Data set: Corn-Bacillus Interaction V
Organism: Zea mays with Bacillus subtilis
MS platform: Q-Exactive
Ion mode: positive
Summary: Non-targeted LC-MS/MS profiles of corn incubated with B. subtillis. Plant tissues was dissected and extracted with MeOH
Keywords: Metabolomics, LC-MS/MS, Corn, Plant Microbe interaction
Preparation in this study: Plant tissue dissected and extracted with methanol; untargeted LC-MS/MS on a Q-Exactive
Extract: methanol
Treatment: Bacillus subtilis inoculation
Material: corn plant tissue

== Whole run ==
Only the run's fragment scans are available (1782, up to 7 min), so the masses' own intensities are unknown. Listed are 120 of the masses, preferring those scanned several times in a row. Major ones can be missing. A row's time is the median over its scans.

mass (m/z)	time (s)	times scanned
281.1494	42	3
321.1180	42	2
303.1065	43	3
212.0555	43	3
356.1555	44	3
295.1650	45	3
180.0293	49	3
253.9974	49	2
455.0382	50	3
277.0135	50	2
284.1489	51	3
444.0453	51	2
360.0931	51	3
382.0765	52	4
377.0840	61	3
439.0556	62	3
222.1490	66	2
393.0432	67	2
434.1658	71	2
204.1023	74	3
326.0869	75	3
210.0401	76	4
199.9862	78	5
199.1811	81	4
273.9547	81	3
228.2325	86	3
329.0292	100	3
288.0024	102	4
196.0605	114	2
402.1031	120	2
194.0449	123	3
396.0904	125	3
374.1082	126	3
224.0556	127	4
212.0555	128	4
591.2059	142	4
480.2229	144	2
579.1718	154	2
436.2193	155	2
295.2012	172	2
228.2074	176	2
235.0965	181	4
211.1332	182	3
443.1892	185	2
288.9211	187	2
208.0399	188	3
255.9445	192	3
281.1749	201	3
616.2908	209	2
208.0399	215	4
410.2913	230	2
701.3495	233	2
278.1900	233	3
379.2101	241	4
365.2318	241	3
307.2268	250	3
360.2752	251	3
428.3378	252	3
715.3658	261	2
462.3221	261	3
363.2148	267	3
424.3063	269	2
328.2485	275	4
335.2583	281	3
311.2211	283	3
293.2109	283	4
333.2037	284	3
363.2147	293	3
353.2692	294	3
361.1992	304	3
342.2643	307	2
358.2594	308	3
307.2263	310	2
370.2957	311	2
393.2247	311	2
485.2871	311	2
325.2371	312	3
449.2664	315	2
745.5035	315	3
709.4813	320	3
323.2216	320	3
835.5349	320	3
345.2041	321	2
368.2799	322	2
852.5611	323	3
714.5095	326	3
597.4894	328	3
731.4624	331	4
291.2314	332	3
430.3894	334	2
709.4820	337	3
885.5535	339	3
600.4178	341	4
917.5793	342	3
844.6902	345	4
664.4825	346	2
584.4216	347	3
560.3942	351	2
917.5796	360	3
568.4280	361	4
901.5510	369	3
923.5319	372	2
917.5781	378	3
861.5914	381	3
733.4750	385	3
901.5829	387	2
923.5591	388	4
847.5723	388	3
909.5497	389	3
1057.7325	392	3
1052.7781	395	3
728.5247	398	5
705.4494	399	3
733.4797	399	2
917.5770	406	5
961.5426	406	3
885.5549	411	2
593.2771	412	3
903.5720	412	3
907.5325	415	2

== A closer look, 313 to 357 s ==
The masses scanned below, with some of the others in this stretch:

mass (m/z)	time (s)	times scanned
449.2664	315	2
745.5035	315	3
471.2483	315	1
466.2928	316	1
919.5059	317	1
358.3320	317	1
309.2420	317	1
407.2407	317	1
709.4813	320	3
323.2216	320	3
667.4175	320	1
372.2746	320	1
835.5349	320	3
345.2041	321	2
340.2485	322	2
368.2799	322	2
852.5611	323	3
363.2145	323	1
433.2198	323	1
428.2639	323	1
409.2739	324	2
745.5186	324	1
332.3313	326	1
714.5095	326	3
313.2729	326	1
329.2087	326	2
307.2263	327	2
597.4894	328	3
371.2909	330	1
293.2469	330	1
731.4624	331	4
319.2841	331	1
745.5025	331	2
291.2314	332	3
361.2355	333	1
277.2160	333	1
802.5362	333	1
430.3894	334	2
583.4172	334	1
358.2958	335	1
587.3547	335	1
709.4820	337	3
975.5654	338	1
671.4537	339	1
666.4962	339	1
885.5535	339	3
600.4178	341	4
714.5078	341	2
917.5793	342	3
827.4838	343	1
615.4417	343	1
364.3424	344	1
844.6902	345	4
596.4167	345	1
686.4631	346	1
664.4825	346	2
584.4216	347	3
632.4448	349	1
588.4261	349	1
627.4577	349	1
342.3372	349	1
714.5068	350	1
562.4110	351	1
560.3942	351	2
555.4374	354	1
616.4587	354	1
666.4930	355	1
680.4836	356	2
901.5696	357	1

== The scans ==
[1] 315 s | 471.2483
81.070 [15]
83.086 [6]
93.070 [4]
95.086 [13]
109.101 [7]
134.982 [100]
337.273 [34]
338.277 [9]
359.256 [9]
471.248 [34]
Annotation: Likely formula C22H41O7P ([M+Na]+, ion C22H41NaO7P+).
Peak assignments: 81.070 C6H9+ | 83.086 C6H11+ | 93.070 C7H9+ | 95.086 C7H11+ | 109.101 C8H13+ | 134.982 CH5NaO4P+ | 337.273 C21H37O3+ | 359.256 C21H36NaO3+ | 471.248 precursor
Chance of each structure for C22H41O7P [M+Na]+: CCCCCC=CCC=CCCCCCCCC(=O)OCC(O)COP(=O)(O)OC 0.43 | CCCCCC=CCC=CCCCCCCCC(=O)OC(CO)COP(=O)(O)OC (in silico) 0.06 | none of these 0.51

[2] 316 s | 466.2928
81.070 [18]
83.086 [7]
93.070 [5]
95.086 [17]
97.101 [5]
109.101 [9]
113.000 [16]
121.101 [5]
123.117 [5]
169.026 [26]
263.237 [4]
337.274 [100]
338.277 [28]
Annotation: Appears at about the same time as scan 1, and together they fit one molecule, C22H41O7P, as [M+Na]+ there and [M+NH4]+ here. Tentatively CCCCCC=CCC=CCCCCCCCC(=O)OCC(O)COP(=O)(O)OC or a related isomer (C22H41O7P, [M+NH4]+).
Peak assignments: 81.070 C6H9+ | 83.086 C6H11+ | 93.070 C7H9+ | 95.086 C7H11+ | 97.101 C7H13+ | 109.101 C8H13+ | 113.000 CH6O4P+ | 121.101 C9H13+ | 123.117 C9H15+ | 169.026 C4H10O5P+ | 263.237 C18H31O+ | 337.274 C21H37O3+

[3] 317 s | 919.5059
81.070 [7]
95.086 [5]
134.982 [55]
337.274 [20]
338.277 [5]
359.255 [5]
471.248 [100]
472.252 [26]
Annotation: Elutes with scan 2, and together they fit one molecule, C22H41O7P, as [M+NH4]+ there and [2M+Na]+ here. The ion is then C44H82NaO14P2+.
Peak assignments: 81.070 C6H9+ | 95.086 C7H11+ | 134.982 CH5NaO4P+ | 337.274 C21H37O3+ | 359.255 C21H36NaO3+ | 471.248 C22H41NaO7P+

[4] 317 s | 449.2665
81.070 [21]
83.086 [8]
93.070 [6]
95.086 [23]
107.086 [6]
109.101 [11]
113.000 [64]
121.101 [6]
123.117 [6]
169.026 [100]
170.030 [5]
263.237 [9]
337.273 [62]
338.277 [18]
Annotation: Appears at about the same time as scan 2, and together they fit one molecule, C22H41O7P, as [M+NH4]+ there and [M+H]+ here. That would make the ion C22H42O7P+.
Peak assignments: 81.070 C6H9+ | 83.086 C6H11+ | 93.070 C7H9+ | 95.086 C7H11+ | 107.086 C8H11+ | 109.101 C8H13+ | 113.000 CH6O4P+ | 121.101 C9H13+ | 123.117 C9H15+ | 169.026 C4H10O5P+ | 263.237 C18H31O+ | 337.273 C21H37O3+
Chance of each structure for C22H41O7P [M+H]+: CCCCCC=CCC=CCCCCCCCC(=O)OCC(O)COP(=O)(O)OC 0.44 | CCCCCC=CCC=CCCCCCCCC(=O)OC(CO)COP(=O)(O)OC (in silico) 0.05 | none of these 0.51

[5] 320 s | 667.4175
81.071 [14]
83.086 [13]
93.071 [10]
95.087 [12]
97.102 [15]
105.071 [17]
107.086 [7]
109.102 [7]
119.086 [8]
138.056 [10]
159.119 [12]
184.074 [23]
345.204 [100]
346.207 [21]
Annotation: Tentative composition C38H60NaO8+. This ion alone may not settle the call.
Peak assignments: 81.071 C6H9+ | 83.086 C6H11+ | 93.071 C7H9+ | 95.087 C7H11+ | 107.086 C8H11+ | 109.102 C8H13+ | 119.086 C9H11+ | 345.204 C19H30NaO4+

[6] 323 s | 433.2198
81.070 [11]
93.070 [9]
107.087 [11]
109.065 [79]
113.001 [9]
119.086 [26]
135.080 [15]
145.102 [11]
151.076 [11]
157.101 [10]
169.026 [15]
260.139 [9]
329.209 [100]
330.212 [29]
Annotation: Tentative composition C22H34NaO7+.
Peak assignments: 81.070 C6H9+ | 93.070 C7H9+ | 109.065 C7H9O+ | 119.086 C9H11+ | 135.080 C9H11O+ | 145.102 C11H13+ | 151.076 C9H11O2+ | 157.101 C12H13+ | 169.026 C9H6NaO2+ | 329.209 C19H30NaO3+

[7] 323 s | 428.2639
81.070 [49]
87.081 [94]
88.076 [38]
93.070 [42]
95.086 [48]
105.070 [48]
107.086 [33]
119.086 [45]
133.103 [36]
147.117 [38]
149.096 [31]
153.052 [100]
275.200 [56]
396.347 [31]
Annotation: By mass alone: 149.096 C10H13O+, 147.117 C11H15+, 119.086 C9H11+, 107.086 C8H11+, 105.070 C8H9+, 95.086 C7H11+, 93.070 C7H9+, 88.076 C4H10NO+, 87.081 C5H11O+, 81.070 C6H9+. Formula: undetermined. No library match.

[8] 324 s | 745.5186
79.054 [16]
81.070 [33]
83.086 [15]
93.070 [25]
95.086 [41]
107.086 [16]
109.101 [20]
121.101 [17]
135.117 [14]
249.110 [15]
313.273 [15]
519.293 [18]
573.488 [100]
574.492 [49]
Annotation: By mass alone: 135.117 C10H15+, 121.101 C9H13+, 109.101 C8H13+, 107.086 C8H11+, 95.086 C7H11+, 93.070 C7H9+, 83.086 C6H11+, 81.070 C6H9+, 79.054 C6H7+. Formula: undetermined. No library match.

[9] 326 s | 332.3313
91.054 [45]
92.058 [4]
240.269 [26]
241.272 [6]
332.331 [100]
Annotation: [M]+ of C23H42N: Benzyl-dimethyl-tetradecylammonium, CCCCCCCCCCCCCC[N+](C)(C)Cc1ccccc1, or an isomer much like it. Class: Benzene and substituted derivatives.
Peak assignments: 91.054 C7H7+ | 240.269 C16H34N+ loss of C7H8 | 332.331 precursor

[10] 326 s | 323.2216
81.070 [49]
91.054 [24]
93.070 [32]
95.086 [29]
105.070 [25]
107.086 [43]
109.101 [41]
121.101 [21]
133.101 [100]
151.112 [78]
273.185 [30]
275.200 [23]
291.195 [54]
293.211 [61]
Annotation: Likely formula C19H30O4 ([M+H]+, ion C19H31O4+).
Peak assignments: 81.070 C6H9+ | 91.054 C7H7+ | 93.070 C7H9+ | 95.086 C7H11+ | 105.070 C8H9+ | 107.086 C8H11+ | 109.101 C8H13+ | 121.101 C9H13+ | 133.101 C10H13+ | 151.112 C10H15O+ | 273.185 C18H25O2+ | 275.200 C18H27O2+ loss of CH4O2 | 291.195 C18H27O3+ loss of CH4O | 293.211 C18H29O3+ loss of CH2O

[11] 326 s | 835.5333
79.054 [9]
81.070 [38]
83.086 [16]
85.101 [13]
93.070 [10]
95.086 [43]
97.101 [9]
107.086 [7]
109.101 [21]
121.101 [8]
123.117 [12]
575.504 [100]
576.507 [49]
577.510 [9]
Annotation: Likely formula C43H79O13P ([M+H]+, ion C43H80O13P+). Class: Glycerophospholipids.
Peak assignments: 79.054 C6H7+ | 81.070 C6H9+ | 83.086 C6H11+ | 85.101 C6H13+ | 93.070 C7H9+ | 95.086 C7H11+ | 97.101 C7H13+ | 107.086 C8H11+ | 109.101 C8H13+ | 121.101 C9H13+ | 123.117 C9H15+ | 575.504 C37H67O4+

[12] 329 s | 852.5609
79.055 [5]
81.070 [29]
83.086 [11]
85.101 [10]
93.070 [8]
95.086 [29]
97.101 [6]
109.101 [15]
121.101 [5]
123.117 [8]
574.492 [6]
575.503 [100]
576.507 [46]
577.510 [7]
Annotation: Appears at about the same time as scan 11, and together they fit one molecule, C43H79O13P, as [M+H]+ there and [M+NH4]+ here. Lipid: PI 34:2 (C43H79O13P, [M+NH4]+).
Peak assignments: 79.055 C6H7+ | 81.070 C6H9+ | 83.086 C6H11+ | 85.101 C6H13+ | 93.070 C7H9+ | 95.086 C7H11+ | 97.101 C7H13+ | 109.101 C8H13+ | 121.101 C9H13+ | 123.117 C9H15+ | 575.503 C37H67O4+

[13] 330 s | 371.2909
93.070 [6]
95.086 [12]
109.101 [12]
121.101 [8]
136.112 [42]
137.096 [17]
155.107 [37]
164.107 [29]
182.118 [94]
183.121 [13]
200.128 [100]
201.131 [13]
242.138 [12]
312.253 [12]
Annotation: Composition C20H39N2O4+; not identified further.
Peak assignments: 93.070 C7H9+ | 95.086 C7H11+ | 109.101 C8H13+ | 121.101 C9H13+ | 136.112 C9H14N+ | 137.096 C9H13O+ | 155.107 C9H15O2+ | 164.107 C10H14NO+ | 182.118 C10H16NO2+ | 200.128 C10H18NO3+ | 242.138 C12H20NO4+ | 312.253 C18H34NO3+ loss of C2H5NO

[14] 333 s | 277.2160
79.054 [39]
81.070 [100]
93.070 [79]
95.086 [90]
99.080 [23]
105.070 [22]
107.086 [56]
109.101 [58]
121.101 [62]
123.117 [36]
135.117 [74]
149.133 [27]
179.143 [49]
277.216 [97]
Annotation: Composition C18H29O2+; not identified further.
Peak assignments: 79.054 C6H7+ | 81.070 C6H9+ | 93.070 C7H9+ | 95.086 C7H11+ | 99.080 C6H11O+ | 105.070 C8H9+ | 107.086 C8H11+ | 109.101 C8H13+ | 121.101 C9H13+ | 123.117 C9H15+ | 135.117 C10H15+ | 149.133 C11H17+ | 179.143 C12H19O+ loss of C6H10O | 277.216 precursor

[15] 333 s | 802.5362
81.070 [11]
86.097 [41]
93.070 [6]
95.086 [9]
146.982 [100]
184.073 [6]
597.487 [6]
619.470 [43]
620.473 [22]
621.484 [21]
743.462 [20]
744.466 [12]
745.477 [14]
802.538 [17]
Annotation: Probably PC 36:5, C44H78NO8P, as [M+Na]+. This ion alone may not settle the call.
Peak assignments: 81.070 C6H9+ | 86.097 C5H12N+ | 93.070 C7H9+ | 95.086 C7H11+ | 146.982 C2H5NaO4P+ | 743.462 C41H69NaO8P+ loss of C3H9N | 745.477 C41H71NaO8P+ loss of C3H7N | 802.538 precursor

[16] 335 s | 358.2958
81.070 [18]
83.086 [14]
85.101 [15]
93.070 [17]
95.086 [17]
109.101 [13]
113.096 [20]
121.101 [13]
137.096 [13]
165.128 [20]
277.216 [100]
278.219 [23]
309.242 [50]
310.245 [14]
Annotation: Likely formula C20H36O4 ([M+NH4]+, ion C20H40NO4+).
Peak assignments: 81.070 C6H9+ | 83.086 C6H11+ | 85.101 C6H13+ | 93.070 C7H9+ | 95.086 C7H11+ | 109.101 C8H13+ | 113.096 C7H13O+ | 121.101 C9H13+ | 137.096 C9H13O+ | 165.128 C11H17O+ | 277.216 C18H29O2+ | 309.242 C19H33O3+
Chance of each structure for C20H36O4 [M+NH4]+: dimethyl (E)-octadec-9-enedioate, COC(=O)CCCCCCCC=CCCCCCCCC(=O)OC 0.10 | none of these 0.90

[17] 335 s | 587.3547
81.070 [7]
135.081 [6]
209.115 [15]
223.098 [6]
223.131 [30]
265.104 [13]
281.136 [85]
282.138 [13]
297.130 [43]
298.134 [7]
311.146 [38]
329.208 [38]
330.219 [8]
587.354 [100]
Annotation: By mass alone: 135.081 C9H11O+, 81.070 C6H9+. Formula: undetermined. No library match.

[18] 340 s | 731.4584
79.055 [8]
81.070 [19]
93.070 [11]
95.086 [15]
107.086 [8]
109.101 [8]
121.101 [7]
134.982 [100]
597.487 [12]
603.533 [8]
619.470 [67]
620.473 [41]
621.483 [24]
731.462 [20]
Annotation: By mass alone: 121.101 C9H13+, 109.101 C8H13+, 107.086 C8H11+, 95.086 C7H11+, 93.070 C7H9+, 81.070 C6H9+, 79.055 C6H7+. Formula: undetermined. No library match.

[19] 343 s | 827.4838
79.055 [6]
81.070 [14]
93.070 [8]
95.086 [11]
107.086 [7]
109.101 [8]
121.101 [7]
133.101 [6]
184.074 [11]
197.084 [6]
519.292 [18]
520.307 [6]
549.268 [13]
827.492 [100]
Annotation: By mass alone: 133.101 C10H13+, 121.101 C9H13+, 109.101 C8H13+, 107.086 C8H11+, 95.086 C7H11+, 93.070 C7H9+, 81.070 C6H9+, 79.055 C6H7+. Formula: undetermined. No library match.

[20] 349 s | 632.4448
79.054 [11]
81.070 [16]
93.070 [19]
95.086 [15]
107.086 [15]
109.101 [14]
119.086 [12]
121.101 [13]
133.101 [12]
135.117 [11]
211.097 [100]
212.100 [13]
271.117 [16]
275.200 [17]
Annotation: By mass alone: 135.117 C10H15+, 133.101 C10H13+, 121.101 C9H13+, 119.086 C9H11+, 109.101 C8H13+, 107.086 C8H11+, 95.086 C7H11+, 93.070 C7H9+, 81.070 C6H9+, 79.054 C6H7+. Formula: undetermined. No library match.

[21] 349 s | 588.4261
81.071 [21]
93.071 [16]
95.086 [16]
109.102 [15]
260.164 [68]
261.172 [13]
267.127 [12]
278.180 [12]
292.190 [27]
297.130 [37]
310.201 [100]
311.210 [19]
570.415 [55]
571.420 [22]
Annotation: Neutral losses: H2O to 570.415. Formula: undetermined. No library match.

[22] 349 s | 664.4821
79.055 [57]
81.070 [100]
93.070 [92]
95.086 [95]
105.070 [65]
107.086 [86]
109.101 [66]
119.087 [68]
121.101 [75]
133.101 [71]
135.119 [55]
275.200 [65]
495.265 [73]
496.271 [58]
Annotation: By mass alone: 133.101 C10H13+, 121.101 C9H13+, 109.101 C8H13+, 107.086 C8H11+, 105.070 C8H9+, 95.086 C7H11+, 93.070 C7H9+, 81.070 C6H9+, 79.055 C6H7+. Formula: undetermined. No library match.

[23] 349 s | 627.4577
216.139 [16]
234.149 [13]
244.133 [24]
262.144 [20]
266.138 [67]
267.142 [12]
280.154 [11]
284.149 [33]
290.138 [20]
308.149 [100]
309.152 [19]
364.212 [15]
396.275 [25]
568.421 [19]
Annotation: Tentative composition C34H63N2O8+.
Peak assignments: 216.139 C14H18NO+ | 234.149 C14H20NO2+ | 244.133 C15H18NO2+ | 262.144 C15H20NO3+ | 266.138 C14H20NO4+ | 280.154 C15H22NO4+ | 284.149 C14H22NO5+ | 290.138 C16H20NO4+ | 308.149 C16H22NO5+ | 396.275 C22H38NO5+ | 568.421 C32H58NO7+ loss of C2H5NO

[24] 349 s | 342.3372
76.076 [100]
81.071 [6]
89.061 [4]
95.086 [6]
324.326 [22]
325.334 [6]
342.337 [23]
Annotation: Tentatively N-(2-hydroxypropyl)octadecanamide, CCCCCCCCCCCCCCCCCC(=O)NCC(C)O or a related isomer (C21H43NO2, [M+H]+).
Peak assignments: 76.076 C3H10NO+ | 81.071 C6H9+ | 95.086 C7H11+ | 324.326 C21H42NO+ loss of H2O | 342.337 precursor

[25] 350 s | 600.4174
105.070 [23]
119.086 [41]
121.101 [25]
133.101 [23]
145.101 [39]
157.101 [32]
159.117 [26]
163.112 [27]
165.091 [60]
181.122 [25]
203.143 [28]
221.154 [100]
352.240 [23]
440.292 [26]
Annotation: By mass alone: 163.112 C11H15O+, 159.117 C12H15+, 157.101 C12H13+, 145.101 C11H13+, 133.101 C10H13+, 121.101 C9H13+, 119.086 C9H11+, 105.070 C8H9+. Tentative formulas, best first: C36H59NO4P+, score 0.24. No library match.

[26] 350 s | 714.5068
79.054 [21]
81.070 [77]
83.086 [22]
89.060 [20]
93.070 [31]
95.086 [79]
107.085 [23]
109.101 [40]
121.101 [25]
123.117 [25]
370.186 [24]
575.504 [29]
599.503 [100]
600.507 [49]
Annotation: Tentative composition C39H73NO8P+.
Peak assignments: 79.054 C6H7+ | 81.070 C6H9+ | 83.086 C6H11+ | 93.070 C7H9+ | 95.086 C7H11+ | 107.085 C8H11+ | 109.101 C8H13+ | 121.101 C9H13+ | 123.117 C9H15+ | 575.504 C37H67O4+

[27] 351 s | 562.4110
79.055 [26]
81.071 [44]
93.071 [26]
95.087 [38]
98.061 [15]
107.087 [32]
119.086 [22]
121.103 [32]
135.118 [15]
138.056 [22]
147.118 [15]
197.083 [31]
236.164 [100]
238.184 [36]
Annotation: By mass alone: 119.086 C9H11+, 98.061 C5H8NO+, 93.071 C7H9+, 79.055 C6H7+. Formula: undetermined. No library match.

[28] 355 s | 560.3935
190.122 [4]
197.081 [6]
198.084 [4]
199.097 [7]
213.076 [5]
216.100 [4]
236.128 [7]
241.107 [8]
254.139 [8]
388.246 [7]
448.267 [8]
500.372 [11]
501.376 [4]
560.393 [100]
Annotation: Likely formula C31H55NO6 ([M+Na]+, ion C31H55NNaO6+). This scan alone may not settle the call.
Peak assignments: 190.122 C12H16NO+ | 197.081 C10H13O4+ | 199.097 C10H15O4+ | 213.076 C10H13O5+ | 216.100 C11H15NNaO2+ | 236.128 C13H18NO3+ | 241.107 C12H17O5+ | 254.139 C13H20NO4+ | 388.246 C21H35NNaO4+ | 448.267 C23H39NNaO6+ | 500.372 C29H51NNaO4+ loss of C2H4O2 | 560.393 precursor

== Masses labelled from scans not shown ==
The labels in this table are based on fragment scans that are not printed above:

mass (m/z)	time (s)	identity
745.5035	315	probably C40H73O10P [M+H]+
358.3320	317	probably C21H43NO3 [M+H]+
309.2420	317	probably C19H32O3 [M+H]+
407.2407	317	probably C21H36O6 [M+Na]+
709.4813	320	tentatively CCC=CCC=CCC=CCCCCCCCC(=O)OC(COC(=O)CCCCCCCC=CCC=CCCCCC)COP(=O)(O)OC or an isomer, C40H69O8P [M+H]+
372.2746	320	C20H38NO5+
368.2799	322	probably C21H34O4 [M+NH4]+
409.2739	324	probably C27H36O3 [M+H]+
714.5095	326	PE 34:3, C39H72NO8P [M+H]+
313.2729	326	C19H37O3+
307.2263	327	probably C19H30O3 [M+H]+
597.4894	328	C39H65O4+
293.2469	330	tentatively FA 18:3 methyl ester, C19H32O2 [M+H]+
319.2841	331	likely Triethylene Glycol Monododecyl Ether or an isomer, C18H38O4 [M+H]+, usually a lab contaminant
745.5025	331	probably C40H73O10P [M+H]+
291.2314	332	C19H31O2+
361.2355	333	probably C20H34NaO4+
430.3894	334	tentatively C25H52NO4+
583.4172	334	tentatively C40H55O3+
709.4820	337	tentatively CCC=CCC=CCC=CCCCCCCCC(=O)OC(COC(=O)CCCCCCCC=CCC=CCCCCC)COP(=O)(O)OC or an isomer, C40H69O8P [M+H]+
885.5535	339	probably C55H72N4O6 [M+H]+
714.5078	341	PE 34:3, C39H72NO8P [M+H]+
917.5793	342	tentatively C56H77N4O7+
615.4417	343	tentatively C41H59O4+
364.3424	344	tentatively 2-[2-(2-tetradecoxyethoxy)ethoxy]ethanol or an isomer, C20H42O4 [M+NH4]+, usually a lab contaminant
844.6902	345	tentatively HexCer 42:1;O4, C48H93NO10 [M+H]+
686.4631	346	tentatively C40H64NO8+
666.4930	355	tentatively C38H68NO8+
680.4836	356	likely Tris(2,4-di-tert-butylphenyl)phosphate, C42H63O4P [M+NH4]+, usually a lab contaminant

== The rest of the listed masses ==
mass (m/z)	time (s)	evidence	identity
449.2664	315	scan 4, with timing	probably [M+H]+ of the molecule that gives 466.2928 (tentatively CCCCCC=CCC=CCCCCCCCC(=O)OCC(O)COP(=O)(O)OC or an isomer)
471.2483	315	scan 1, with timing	probably [M+Na]+ of the molecule that gives 466.2928 (tentatively CCCCCC=CCC=CCCCCCCCC(=O)OCC(O)COP(=O)(O)OC or an isomer)
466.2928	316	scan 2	tentatively CCCCCC=CCC=CCCCCCCCC(=O)OCC(O)COP(=O)(O)OC or an isomer, C22H41O7P [M+NH4]+
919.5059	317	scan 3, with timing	probably [2M+Na]+ of the molecule that gives 466.2928 (tentatively CCCCCC=CCC=CCCCCCCCC(=O)OCC(O)COP(=O)(O)OC or an isomer)
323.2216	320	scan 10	probably C19H30O4 [M+H]+
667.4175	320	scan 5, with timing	probably [2M+Na]+ of the molecule that gives 323.2216 (C19H30O4)
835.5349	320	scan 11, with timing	probably [M+H]+ of the molecule that gives 852.5611 (PI 34:2)
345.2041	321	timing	probably [M+Na]+ of the molecule that gives 323.2216 (C19H30O4)
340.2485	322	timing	probably [M+NH4]+ of the molecule that gives 323.2216 (C19H30O4)
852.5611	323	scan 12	PI 34:2, C43H79O13P [M+NH4]+
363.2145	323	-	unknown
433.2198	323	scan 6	tentatively C22H34NaO7+
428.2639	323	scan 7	unknown
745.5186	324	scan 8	unknown
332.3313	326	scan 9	Benzyl-dimethyl-tetradecylammonium or an isomer, C23H42N [M]+, usually a lab contaminant
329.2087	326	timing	probably [M+Na]+ of the molecule that gives 307.2263 (C19H30O3)
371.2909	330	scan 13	C20H39N2O4+
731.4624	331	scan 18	unknown
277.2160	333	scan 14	C18H29O2+
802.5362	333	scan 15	likely PC 36:5, C44H78NO8P [M+Na]+
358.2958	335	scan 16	probably C20H36O4 [M+NH4]+
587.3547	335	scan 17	unknown
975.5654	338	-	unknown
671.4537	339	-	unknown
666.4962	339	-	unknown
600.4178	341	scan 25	unknown
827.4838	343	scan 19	unknown
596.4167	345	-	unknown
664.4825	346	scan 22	unknown
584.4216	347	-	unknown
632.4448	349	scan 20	unknown
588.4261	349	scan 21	unknown
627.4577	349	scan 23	tentatively C34H63N2O8+
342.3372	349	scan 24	tentatively N-(2-hydroxypropyl)octadecanamide or an isomer, C21H43NO2 [M+H]+
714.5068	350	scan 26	tentatively C39H73NO8P+
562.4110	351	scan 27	unknown
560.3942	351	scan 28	probably C31H55NO6 [M+Na]+
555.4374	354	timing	probably [M+NH4]+ of the molecule that gives 560.3942 (C31H55NO6)
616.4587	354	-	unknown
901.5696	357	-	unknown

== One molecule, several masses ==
- At 316 s, 4 masses probably come from one molecule, tentatively CCCCCC=CCC=CCCCCCCCC(=O)OCC(O)COP(=O)(O)OC or an isomer (C22H41O7P): 466.2928 [M+NH4]+, 449.2664 [M+H]+, 471.2483 [M+Na]+ and 919.5059 [2M+Na]+.
- At 320 s, 4 masses probably come from one molecule, C19H30O4: 323.2216 [M+H]+, 345.2041 [M+Na]+, 340.2485 [M+NH4]+ and 667.4175 [2M+Na]+.
- At 323 s, 2 masses probably come from one molecule, PI 34:2 (C43H79O13P): 852.5611 [M+NH4]+ and 835.5349 [M+H]+.
- At 327 s, 2 masses probably come from one molecule, C19H30O3: 307.2263 [M+H]+ and 329.2087 [M+Na]+.
- At 351 s, 2 masses probably come from one molecule, C31H55NO6: 560.3942 [M+Na]+ and 555.4374 [M+NH4]+.